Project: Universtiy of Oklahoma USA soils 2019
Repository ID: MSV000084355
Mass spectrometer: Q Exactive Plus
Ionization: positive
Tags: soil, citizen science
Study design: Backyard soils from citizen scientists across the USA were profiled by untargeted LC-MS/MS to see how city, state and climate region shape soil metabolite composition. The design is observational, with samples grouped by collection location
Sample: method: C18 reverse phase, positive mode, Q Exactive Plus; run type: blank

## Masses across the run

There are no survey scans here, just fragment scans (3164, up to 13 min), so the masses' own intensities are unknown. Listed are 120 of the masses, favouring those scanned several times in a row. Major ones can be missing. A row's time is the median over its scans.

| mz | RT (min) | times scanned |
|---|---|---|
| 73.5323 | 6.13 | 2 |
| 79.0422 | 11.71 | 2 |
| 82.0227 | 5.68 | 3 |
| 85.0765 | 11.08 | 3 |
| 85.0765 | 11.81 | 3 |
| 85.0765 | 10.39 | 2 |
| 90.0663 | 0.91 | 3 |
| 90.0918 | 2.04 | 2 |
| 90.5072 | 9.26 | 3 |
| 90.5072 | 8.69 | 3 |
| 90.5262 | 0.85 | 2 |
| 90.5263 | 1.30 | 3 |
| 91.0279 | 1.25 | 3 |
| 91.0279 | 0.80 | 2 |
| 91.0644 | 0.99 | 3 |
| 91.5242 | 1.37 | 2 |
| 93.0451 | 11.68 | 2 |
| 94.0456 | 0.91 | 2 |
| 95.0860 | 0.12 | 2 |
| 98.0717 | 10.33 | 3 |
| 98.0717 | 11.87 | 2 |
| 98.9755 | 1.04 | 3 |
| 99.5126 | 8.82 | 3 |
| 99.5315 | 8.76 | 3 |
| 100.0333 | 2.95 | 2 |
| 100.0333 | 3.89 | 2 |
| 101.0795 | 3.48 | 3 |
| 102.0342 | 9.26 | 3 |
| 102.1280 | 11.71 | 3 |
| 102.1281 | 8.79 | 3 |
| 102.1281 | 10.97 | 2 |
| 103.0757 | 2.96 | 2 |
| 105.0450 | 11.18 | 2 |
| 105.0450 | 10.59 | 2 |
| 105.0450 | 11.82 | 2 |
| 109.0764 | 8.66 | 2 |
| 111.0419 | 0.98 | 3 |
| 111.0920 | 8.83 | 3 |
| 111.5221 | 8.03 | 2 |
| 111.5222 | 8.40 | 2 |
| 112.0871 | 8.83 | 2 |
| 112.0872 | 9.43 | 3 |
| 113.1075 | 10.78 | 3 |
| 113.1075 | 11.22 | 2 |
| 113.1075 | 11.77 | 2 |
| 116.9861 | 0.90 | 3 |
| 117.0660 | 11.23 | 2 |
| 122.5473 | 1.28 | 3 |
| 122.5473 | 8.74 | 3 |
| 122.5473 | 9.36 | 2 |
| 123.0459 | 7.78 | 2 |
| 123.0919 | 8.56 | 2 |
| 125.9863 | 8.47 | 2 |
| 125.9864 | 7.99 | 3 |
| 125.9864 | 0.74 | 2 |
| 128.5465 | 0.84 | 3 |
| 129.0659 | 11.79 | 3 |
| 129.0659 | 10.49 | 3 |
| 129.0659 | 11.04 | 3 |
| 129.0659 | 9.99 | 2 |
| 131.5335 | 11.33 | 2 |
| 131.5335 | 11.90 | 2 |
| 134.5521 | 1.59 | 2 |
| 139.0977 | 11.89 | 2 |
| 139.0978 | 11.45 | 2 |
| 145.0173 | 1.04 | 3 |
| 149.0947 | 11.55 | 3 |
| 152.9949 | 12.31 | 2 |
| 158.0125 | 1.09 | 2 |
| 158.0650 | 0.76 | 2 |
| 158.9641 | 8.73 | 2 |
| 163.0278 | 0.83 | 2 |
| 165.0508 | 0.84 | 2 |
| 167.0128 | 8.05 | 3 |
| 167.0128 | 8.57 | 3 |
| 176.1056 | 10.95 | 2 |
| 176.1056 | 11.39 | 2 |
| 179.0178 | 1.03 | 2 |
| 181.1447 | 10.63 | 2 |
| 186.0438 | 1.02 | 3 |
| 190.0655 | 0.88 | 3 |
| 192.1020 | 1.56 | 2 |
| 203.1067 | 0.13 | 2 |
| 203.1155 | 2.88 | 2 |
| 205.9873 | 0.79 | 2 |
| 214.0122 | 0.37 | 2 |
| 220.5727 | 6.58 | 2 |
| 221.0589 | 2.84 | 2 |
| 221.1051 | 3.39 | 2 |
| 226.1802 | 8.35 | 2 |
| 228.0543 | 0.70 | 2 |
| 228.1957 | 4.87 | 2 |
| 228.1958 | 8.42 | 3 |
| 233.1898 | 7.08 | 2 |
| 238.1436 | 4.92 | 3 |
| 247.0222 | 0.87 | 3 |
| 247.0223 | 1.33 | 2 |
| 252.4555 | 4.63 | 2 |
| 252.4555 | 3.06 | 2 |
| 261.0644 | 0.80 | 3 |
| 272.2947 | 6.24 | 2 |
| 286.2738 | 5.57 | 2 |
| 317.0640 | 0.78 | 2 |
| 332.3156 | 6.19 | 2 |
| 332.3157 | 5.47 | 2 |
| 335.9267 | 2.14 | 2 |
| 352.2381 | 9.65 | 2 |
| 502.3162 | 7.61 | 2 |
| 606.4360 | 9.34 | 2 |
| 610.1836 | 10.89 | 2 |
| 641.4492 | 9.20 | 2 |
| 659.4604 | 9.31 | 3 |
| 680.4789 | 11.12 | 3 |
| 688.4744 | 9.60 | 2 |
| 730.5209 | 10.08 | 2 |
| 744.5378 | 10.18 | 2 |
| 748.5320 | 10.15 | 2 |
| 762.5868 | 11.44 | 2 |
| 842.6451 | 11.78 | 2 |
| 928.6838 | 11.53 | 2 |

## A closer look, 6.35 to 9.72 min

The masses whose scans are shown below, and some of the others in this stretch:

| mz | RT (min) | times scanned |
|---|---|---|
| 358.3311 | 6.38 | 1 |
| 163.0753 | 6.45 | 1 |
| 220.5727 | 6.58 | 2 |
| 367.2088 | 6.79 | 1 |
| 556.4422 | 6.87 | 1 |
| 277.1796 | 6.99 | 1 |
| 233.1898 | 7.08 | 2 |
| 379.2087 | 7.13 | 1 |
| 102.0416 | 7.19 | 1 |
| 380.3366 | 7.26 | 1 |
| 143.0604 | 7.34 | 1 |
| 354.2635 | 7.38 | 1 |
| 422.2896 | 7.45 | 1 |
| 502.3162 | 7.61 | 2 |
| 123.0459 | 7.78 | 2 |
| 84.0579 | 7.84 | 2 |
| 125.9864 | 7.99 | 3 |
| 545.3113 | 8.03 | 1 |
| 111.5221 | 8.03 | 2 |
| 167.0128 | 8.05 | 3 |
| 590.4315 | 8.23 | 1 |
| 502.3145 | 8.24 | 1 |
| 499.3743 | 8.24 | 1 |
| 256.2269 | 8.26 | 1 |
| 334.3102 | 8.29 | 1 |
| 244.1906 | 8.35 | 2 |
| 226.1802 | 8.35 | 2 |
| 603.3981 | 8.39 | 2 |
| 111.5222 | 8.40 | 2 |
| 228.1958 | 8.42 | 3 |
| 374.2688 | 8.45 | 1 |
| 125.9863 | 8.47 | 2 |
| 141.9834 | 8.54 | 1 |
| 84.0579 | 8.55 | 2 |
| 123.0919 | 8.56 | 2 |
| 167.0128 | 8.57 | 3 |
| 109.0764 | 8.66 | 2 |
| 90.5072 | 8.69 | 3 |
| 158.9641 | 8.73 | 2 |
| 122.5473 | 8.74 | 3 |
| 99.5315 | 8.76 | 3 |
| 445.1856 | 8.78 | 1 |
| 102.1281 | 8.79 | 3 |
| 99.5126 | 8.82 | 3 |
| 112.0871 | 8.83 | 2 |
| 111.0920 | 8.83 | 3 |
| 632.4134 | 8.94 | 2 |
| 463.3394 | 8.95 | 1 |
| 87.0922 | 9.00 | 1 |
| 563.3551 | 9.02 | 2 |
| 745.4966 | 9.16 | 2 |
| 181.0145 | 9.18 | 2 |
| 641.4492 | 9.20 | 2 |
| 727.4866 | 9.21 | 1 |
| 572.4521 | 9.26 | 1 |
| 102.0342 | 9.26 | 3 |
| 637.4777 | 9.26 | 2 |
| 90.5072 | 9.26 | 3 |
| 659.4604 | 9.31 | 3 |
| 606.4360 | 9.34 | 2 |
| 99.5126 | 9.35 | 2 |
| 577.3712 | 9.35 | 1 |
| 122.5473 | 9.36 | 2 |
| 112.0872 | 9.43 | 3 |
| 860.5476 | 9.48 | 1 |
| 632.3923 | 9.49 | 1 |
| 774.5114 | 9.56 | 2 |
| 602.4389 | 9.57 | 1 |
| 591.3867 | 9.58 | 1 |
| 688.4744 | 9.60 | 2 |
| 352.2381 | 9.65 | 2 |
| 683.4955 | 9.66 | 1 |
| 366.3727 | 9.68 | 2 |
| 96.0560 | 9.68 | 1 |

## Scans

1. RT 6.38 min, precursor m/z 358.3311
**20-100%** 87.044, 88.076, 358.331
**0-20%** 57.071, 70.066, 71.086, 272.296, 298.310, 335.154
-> Best ion formula, uncertain: C21H44NO3+. (p = 0.52).
Peak assignments: 358.331 C21H44NO3+ precursor; 298.310 C19H40NO+ (C2H4O2 lost); 88.076 C4H10NO+; 87.044 C4H7O2+; 71.086 C5H11+; 70.066 C4H8N+; 57.071 C4H9+
Structure candidates for C21H43NO3 [M+H]+, most likely first: CCCCCCCCCCCCCCCN(CCO)CCOC(C)=O (in silico): 10%; none of these: 90%

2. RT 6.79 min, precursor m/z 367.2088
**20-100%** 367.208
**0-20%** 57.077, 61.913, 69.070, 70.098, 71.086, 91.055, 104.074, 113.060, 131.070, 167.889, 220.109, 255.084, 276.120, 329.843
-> Best ion formula, uncertain: C18H32NaO6+. (p = 0.61).
Peak assignments: 367.208 C18H32NaO6+ precursor; 255.084 C10H16NaO6+; 131.070 C6H11O3+; 113.060 C6H9O2+; 91.055 C7H7+; 71.086 C5H11+; 69.070 C5H9+

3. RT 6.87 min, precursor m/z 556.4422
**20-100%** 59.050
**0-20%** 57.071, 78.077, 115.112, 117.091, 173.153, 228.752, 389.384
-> Tentatively CCCCOCC(C)OCC(C)OCC(C)OCC(C)OCC(C)OCC(C)OCC(C)OCC(C)O or a related isomer (C28H58O9, [M+NH4]+). (p = 0.51). Class: Organooxygen compounds.
Peak assignments: 173.153 C10H21O2+; 115.112 C7H15O+; 59.050 C3H7O+; 57.071 C4H9+
Structure candidates for C28H58O9 [M+NH4]+, most likely first: CCCCOCC(C)OCC(C)OCC(C)OCC(C)OCC(C)OCC(C)OCC(C)OCC(C)O: 33%; CCCCOC(C)COC(C)COC(C)COC(C)COC(C)COC(C)COC(C)COC(C)CO: 13%; none of these: 54%

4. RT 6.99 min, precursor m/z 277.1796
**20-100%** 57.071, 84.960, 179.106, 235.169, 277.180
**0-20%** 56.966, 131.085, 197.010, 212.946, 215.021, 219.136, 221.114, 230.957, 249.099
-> Likely formula C17H24O3 ([M+H]+, ion C17H25O3+). (p = 0.79).
Peak assignments: 277.180 C17H25O3+ precursor; 235.169 C15H23O2+ (C2H2O lost); 179.106 C11H15O2+ (C6H10O lost); 131.085 C10H11+; 57.071 C4H9+
Structure candidates for C17H24O3 [M+H]+, most likely first: (2,6-ditert-butyl-4-formylphenyl) acetate, CC(=O)Oc1c(C(C)(C)C)cc(C=O)cc1C(C)(C)C: 38%; (2,4-ditert-butyl-6-formylphenyl) acetate, CC(=O)Oc1c(C=O)cc(C(C)(C)C)cc1C(C)(C)C: 5%; (3,6-ditert-butyl-2-formylphenyl) acetate, CC(=O)Oc1c(C(C)(C)C)ccc(C(C)(C)C)c1C=O: 3%; CC(=O)OC=C1C=C(C(C)(C)C)C(=O)C(C(C)(C)C)=C1: 3%; none of these: 51%

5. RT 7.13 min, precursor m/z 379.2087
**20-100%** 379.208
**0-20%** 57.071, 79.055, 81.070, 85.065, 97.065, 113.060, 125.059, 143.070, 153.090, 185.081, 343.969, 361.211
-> Likely formula C19H32O6 ([M+Na]+, ion C19H32NaO6+). (p = 0.72).
Peak assignments: 379.208 C19H32NaO6+ precursor; 185.081 C9H13O4+; 153.090 C7H14NaO2+; 143.070 C7H11O3+; 125.059 C7H9O2+; 113.060 C6H9O2+; 97.065 C6H9O+; 85.065 C5H9O+; 81.070 C6H9+; 79.055 C6H7+; 57.071 C4H9+

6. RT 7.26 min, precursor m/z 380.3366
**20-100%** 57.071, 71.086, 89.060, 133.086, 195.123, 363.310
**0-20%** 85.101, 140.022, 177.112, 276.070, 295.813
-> [M+NH4]+ of C20H42O5; probably 3,6,9,12-Tetraoxatetracosan-1-ol, CCCCCCCCCCCCOCCOCCOCCOCCO or a near isomer. (p = 0.78). Class: Organooxygen compounds.
Peak assignments: 363.310 C20H43O5+ (NH3 lost); 195.123 C8H19O5+; 85.101 C6H13+; 71.086 C5H11+; 57.071 C4H9+

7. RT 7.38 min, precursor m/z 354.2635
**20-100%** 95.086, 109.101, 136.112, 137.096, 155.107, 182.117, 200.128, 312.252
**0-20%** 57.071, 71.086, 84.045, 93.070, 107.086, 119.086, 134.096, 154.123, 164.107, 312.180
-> Likely formula C20H35NO4 ([M+H]+, ion C20H36NO4+). (p = 0.87).
Peak assignments: 312.252 C18H34NO3+ (C2H2O lost); 200.128 C10H18NO3+; 182.117 C10H16NO2+; 164.107 C10H14NO+; 155.107 C9H15O2+; 154.123 C9H16NO+; 137.096 C9H13O+; 136.112 C9H14N+; 134.096 C9H12N+; 119.086 C9H11+; 109.101 C8H13+; 107.086 C8H11+; 95.086 C7H11+; 93.070 C7H9+; 84.045 C4H6NO+; 71.086 C5H11+; 57.071 C4H9+

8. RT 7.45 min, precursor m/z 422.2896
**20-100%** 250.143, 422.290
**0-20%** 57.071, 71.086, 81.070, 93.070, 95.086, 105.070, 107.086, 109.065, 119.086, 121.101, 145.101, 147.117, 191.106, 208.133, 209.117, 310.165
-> Best ion formula, uncertain: C24H40NO5+. (p = 0.64).
Peak assignments: 422.290 C24H40NO5+ precursor; 250.143 C14H20NO3+; 209.117 C12H17O3+; 208.133 C12H18NO2+; 147.117 C11H15+; 145.101 C11H13+; 119.086 C9H11+; 109.065 C7H9O+; 105.070 C8H9+; 95.086 C7H11+; 93.070 C7H9+; 81.070 C6H9+; 71.086 C5H11+; 57.071 C4H9+

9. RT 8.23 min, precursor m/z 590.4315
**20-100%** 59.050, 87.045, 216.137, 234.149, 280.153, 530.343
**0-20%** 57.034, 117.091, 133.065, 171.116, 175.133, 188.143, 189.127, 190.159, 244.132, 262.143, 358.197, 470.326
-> Fragments with one fitting formula: 87.045 C4H7O2+, 59.050 C3H7O+, 57.034 C3H5O+.

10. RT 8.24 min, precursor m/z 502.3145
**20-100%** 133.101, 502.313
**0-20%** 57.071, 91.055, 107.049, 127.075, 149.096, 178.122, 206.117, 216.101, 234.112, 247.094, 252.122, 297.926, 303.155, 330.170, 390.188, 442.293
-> Losses from the precursor: C2H4O2 to 442.293. Fragments with one fitting formula: 133.101 C10H13+, 91.055 C7H7+, 57.071 C4H9+. Possible markers: 91.055 (benzyl or tropylium). Ranked ion formulas (unconfirmed): C22H49NO9P+ 0.28.

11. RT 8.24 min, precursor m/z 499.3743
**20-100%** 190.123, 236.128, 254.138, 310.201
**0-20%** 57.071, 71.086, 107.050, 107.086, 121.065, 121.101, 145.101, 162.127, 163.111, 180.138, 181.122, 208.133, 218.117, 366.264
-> Best ion formula, uncertain: C27H51N2O6+. (p = 0.61).
Peak assignments: 366.264 C21H36NO4+; 310.201 C17H28NO4+; 254.138 C13H20NO4+; 236.128 C13H18NO3+; 218.117 C13H16NO2+; 208.133 C12H18NO2+; 190.123 C12H16NO+; 181.122 C11H17O2+; 180.138 C11H18NO+; 163.111 C11H15O+; 162.127 C11H16N+; 145.101 C11H13+; 121.101 C9H13+; 121.065 C8H9O+; 107.050 C7H7O+; 71.086 C5H11+; 57.071 C4H9+

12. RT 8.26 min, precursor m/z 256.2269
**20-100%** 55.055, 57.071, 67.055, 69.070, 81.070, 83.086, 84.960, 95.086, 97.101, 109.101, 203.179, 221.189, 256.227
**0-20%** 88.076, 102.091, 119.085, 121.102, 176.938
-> Likely formula C15H26O2 ([M+NH4]+, ion C15H30NO2+). (p = 0.82).
Peak assignments: 256.227 C15H30NO2+ precursor; 221.189 C15H25O+ (H2O + NH3 lost); 203.179 C15H23+ (2 H2O + NH3 lost); 121.102 C9H13+; 119.085 C9H11+; 109.101 C8H13+; 97.101 C7H13+; 95.086 C7H11+; 83.086 C6H11+; 81.070 C6H9+; 69.070 C5H9+; 67.055 C5H7+; 57.071 C4H9+; 55.055 C4H7+

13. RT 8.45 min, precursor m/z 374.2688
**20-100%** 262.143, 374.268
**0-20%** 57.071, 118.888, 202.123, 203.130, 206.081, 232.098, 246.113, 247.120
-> Best ion formula, uncertain: C23H36NO3+. (p = 0.90).
Peak assignments: 374.268 C23H36NO3+ precursor; 262.143 C15H20NO3+; 247.120 C14H17NO3+•; 246.113 C14H16NO3+; 206.081 C11H12NO3+; 202.123 C13H16NO+

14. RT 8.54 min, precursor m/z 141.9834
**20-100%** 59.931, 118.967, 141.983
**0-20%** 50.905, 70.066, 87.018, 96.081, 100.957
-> Likely inorganic or metal-containing ion. This scan alone may not settle the call. (p = 0.75)

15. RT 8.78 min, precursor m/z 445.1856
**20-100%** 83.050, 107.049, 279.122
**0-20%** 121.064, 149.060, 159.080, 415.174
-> Best ion formula, uncertain: C24H29O8+. (p = 0.84).
Peak assignments: 415.174 C23H27O7+ (CH2O lost); 279.122 C15H19O5+; 159.080 C11H11O+; 149.060 C9H9O2+; 121.064 C8H9O+; 107.049 C7H7O+; 83.050 C5H7O+

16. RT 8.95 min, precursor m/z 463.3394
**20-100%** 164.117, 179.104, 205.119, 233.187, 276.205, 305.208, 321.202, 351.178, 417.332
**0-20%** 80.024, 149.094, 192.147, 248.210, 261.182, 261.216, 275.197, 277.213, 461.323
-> Ranked ion formulas (unconfirmed): C23H47N2O7+ 0.54. Top candidate: [M+H]+ of C23H46N2O7. Assuming C23H47N2O7+: fragments: 417.332 C22H45N2O5+, 321.202 C14H29N2O6+, 305.208 C14H29N2O5+, 277.213 C13H29N2O4+, 275.197 C13H27N2O4+, 261.216 C13H29N2O3+, 261.182 C12H25N2O4+, 233.187 C11H25N2O3+, 205.119 C8H17N2O4+, 179.104 C6H15N2O4+.

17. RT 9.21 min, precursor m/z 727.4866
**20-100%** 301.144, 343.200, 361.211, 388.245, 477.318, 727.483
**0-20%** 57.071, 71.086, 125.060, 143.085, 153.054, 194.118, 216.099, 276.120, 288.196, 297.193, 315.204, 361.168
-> Fragments with one fitting formula: 71.086 C5H11+, 57.071 C4H9+.

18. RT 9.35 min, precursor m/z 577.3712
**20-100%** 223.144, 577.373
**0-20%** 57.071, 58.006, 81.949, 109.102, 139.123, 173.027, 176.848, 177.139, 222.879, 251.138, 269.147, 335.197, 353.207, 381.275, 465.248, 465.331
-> Fragments with one fitting formula: 139.123 C8H15N2+, 57.071 C4H9+.

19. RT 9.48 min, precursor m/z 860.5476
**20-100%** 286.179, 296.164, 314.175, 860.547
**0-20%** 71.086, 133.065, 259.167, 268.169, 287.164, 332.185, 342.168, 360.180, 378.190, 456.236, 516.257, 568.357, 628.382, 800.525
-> Losses from the precursor: C2H4O2 to 800.525. Fragments with one fitting formula: 71.086 C5H11+.

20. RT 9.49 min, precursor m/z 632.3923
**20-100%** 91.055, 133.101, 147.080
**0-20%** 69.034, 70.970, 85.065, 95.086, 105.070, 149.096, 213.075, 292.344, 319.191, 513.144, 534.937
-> Fragments with one fitting formula: 133.101 C10H13+, 105.070 C8H9+, 91.055 C7H7+. Possible markers: 91.055 (benzyl or tropylium). Ranked ion formulas (unconfirmed): C32H59NO9P+ 0.32.

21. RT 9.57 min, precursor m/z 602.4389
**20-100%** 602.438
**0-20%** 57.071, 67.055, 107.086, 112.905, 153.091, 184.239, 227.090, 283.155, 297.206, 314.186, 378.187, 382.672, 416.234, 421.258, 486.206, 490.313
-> Best ion formula, uncertain: C34H61NNaO6+. (p = 0.79).
Peak assignments: 602.438 C34H61NNaO6+ precursor; 490.313 C26H45NNaO6+; 378.187 C18H29NNaO6+; 283.155 C15H23O5+; 227.090 C9H16NaO5+; 153.091 C9H13O2+; 107.086 C8H11+; 67.055 C5H7+; 57.071 C4H9+

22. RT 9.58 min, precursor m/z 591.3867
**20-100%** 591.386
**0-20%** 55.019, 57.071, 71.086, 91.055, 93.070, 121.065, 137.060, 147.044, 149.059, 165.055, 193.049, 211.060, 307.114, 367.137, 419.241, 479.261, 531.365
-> Likely formula C32H56O8 ([M+Na]+, ion C32H56NaO8+). (p = 0.83).
Peak assignments: 591.386 C32H56NaO8+ precursor; 531.365 C30H52NaO6+ (C2H4O2 lost); 479.261 C24H40NaO8+; 419.241 C22H36NaO6+; 367.137 C16H24NaO8+; 211.060 C10H11O5+; 193.049 C10H9O4+; 165.055 C9H9O3+; 149.059 C9H9O2+; 147.044 C9H7O2+; 137.060 C8H9O2+; 121.065 C8H9O+; 93.070 C7H9+; 91.055 C7H7+; 71.086 C5H11+; 57.071 C4H9+; 55.019 C3H3O+

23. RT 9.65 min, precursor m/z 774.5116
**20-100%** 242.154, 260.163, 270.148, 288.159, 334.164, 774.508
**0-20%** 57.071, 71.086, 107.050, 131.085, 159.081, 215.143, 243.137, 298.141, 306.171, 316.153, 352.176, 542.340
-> Fragments with one fitting formula: 131.085 C10H11+, 71.086 C5H11+, 57.071 C4H9+.

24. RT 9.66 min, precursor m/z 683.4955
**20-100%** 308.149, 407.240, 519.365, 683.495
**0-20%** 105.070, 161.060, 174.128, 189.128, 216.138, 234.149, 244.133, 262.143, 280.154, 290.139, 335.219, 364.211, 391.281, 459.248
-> Fragments with one fitting formula: 174.128 C12H16N+, 105.070 C8H9+.

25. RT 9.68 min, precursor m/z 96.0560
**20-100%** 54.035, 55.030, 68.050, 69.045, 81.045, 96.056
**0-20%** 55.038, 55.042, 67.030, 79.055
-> Best ion formula, uncertain: C4H6N3+. (p = 0.70).
Peak assignments: 96.056 C4H6N3+ precursor; 69.045 C3H5N2+ (HCN lost); 55.030 C2H3N2+ (C2H3N lost); 54.035 C3H4N+ (CH2N2 lost)
Structure candidates for C4H5N3 [M+H]+, most likely first: 2-aminopyrimidine, Nc1ncccn1: 14%; none of these: 86%

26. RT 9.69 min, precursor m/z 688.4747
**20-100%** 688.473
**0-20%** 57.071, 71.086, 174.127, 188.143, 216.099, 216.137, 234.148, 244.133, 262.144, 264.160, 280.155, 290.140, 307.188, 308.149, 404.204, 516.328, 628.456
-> Losses from the precursor: C2H4O2 to 628.456. Fragments with one fitting formula: 71.086 C5H11+, 57.071 C4H9+.

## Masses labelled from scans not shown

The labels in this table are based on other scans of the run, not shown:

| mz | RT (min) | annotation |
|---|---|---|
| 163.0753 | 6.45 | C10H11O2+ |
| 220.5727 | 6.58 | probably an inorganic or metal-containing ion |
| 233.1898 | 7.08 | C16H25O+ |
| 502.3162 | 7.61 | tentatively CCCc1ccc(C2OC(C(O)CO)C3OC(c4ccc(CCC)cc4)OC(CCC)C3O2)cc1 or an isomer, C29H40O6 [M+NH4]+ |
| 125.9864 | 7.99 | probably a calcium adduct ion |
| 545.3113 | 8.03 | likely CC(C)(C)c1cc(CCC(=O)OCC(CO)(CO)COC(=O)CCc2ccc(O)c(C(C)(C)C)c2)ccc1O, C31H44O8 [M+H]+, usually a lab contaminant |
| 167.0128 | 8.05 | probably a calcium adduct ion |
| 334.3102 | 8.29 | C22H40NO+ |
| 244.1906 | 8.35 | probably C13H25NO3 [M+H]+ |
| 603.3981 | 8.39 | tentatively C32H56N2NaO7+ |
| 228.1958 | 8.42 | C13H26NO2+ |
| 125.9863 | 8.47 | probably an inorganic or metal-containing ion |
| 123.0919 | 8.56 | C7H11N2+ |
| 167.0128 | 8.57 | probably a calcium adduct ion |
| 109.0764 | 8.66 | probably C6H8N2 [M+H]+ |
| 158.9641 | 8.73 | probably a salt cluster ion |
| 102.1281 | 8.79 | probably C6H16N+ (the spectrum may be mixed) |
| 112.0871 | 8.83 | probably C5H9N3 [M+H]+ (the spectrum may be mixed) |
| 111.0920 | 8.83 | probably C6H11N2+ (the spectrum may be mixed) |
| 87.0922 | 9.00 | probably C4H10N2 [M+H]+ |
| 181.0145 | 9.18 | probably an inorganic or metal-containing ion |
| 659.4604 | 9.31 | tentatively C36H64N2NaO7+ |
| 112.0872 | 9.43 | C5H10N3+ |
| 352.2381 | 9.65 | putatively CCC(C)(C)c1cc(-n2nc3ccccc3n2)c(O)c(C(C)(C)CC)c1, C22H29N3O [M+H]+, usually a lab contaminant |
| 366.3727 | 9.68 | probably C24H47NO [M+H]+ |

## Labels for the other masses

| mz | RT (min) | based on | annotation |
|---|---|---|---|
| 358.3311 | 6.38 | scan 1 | tentatively C21H44NO3+ |
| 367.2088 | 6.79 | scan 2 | tentatively C18H32NaO6+ |
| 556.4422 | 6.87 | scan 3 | tentatively CCCCOCC(C)OCC(C)OCC(C)OCC(C)OCC(C)OCC(C)OCC(C)OCC(C)O or an isomer, C28H58O9 [M+NH4]+, usually a lab contaminant |
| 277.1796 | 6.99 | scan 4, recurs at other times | probably C17H24O3 [M+H]+ (perhaps background, or a peak's tail) |
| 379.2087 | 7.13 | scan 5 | probably C19H32O6 [M+Na]+ |
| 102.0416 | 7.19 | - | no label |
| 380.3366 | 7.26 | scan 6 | likely 3,6,9,12-Tetraoxatetracosan-1-ol or an isomer, C20H42O5 [M+NH4]+, usually a lab contaminant |
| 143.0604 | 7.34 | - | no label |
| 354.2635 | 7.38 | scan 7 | probably C20H35NO4 [M+H]+ |
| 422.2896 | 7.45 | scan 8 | tentatively C24H40NO5+ |
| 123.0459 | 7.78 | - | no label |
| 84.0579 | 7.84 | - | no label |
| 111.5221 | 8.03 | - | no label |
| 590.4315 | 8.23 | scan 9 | no label |
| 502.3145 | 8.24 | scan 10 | no label |
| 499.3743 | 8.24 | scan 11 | tentatively C27H51N2O6+ |
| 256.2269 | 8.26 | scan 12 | probably C15H26O2 [M+NH4]+ |
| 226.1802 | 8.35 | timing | probably [M+H-H2O]+ of the molecule that gives 244.1906 (C13H25NO3) |
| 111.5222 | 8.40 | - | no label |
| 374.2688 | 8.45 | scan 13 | tentatively C23H36NO3+ |
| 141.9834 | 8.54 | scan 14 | probably an inorganic or metal-containing ion |
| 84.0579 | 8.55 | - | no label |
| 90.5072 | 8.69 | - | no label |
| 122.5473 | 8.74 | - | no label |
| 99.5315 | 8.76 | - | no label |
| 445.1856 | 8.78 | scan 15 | tentatively C24H29O8+ |
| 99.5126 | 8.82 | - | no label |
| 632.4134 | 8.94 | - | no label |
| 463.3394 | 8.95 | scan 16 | no label |
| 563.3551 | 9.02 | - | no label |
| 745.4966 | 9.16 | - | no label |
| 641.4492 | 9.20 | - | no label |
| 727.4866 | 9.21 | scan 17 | no label |
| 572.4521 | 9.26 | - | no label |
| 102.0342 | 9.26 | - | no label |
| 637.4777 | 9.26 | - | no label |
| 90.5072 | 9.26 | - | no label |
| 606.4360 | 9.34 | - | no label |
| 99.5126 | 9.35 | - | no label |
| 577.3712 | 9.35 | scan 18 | no label |
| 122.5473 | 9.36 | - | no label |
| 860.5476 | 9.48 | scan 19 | no label |
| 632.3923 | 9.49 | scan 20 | no label |
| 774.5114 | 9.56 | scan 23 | no label |
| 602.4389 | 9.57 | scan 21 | tentatively C34H61NNaO6+ |
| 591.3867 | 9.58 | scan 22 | probably C32H56O8 [M+Na]+ |
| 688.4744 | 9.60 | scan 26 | no label |
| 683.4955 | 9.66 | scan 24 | no label |
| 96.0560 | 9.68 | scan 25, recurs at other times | tentatively C4H6N3+ (perhaps background, or a peak's tail) |

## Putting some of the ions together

- At 8.35 min, 2 masses probably come from one molecule, C13H25NO3: 244.1906 [M+H]+ and 226.1802 [M+H-H2O]+.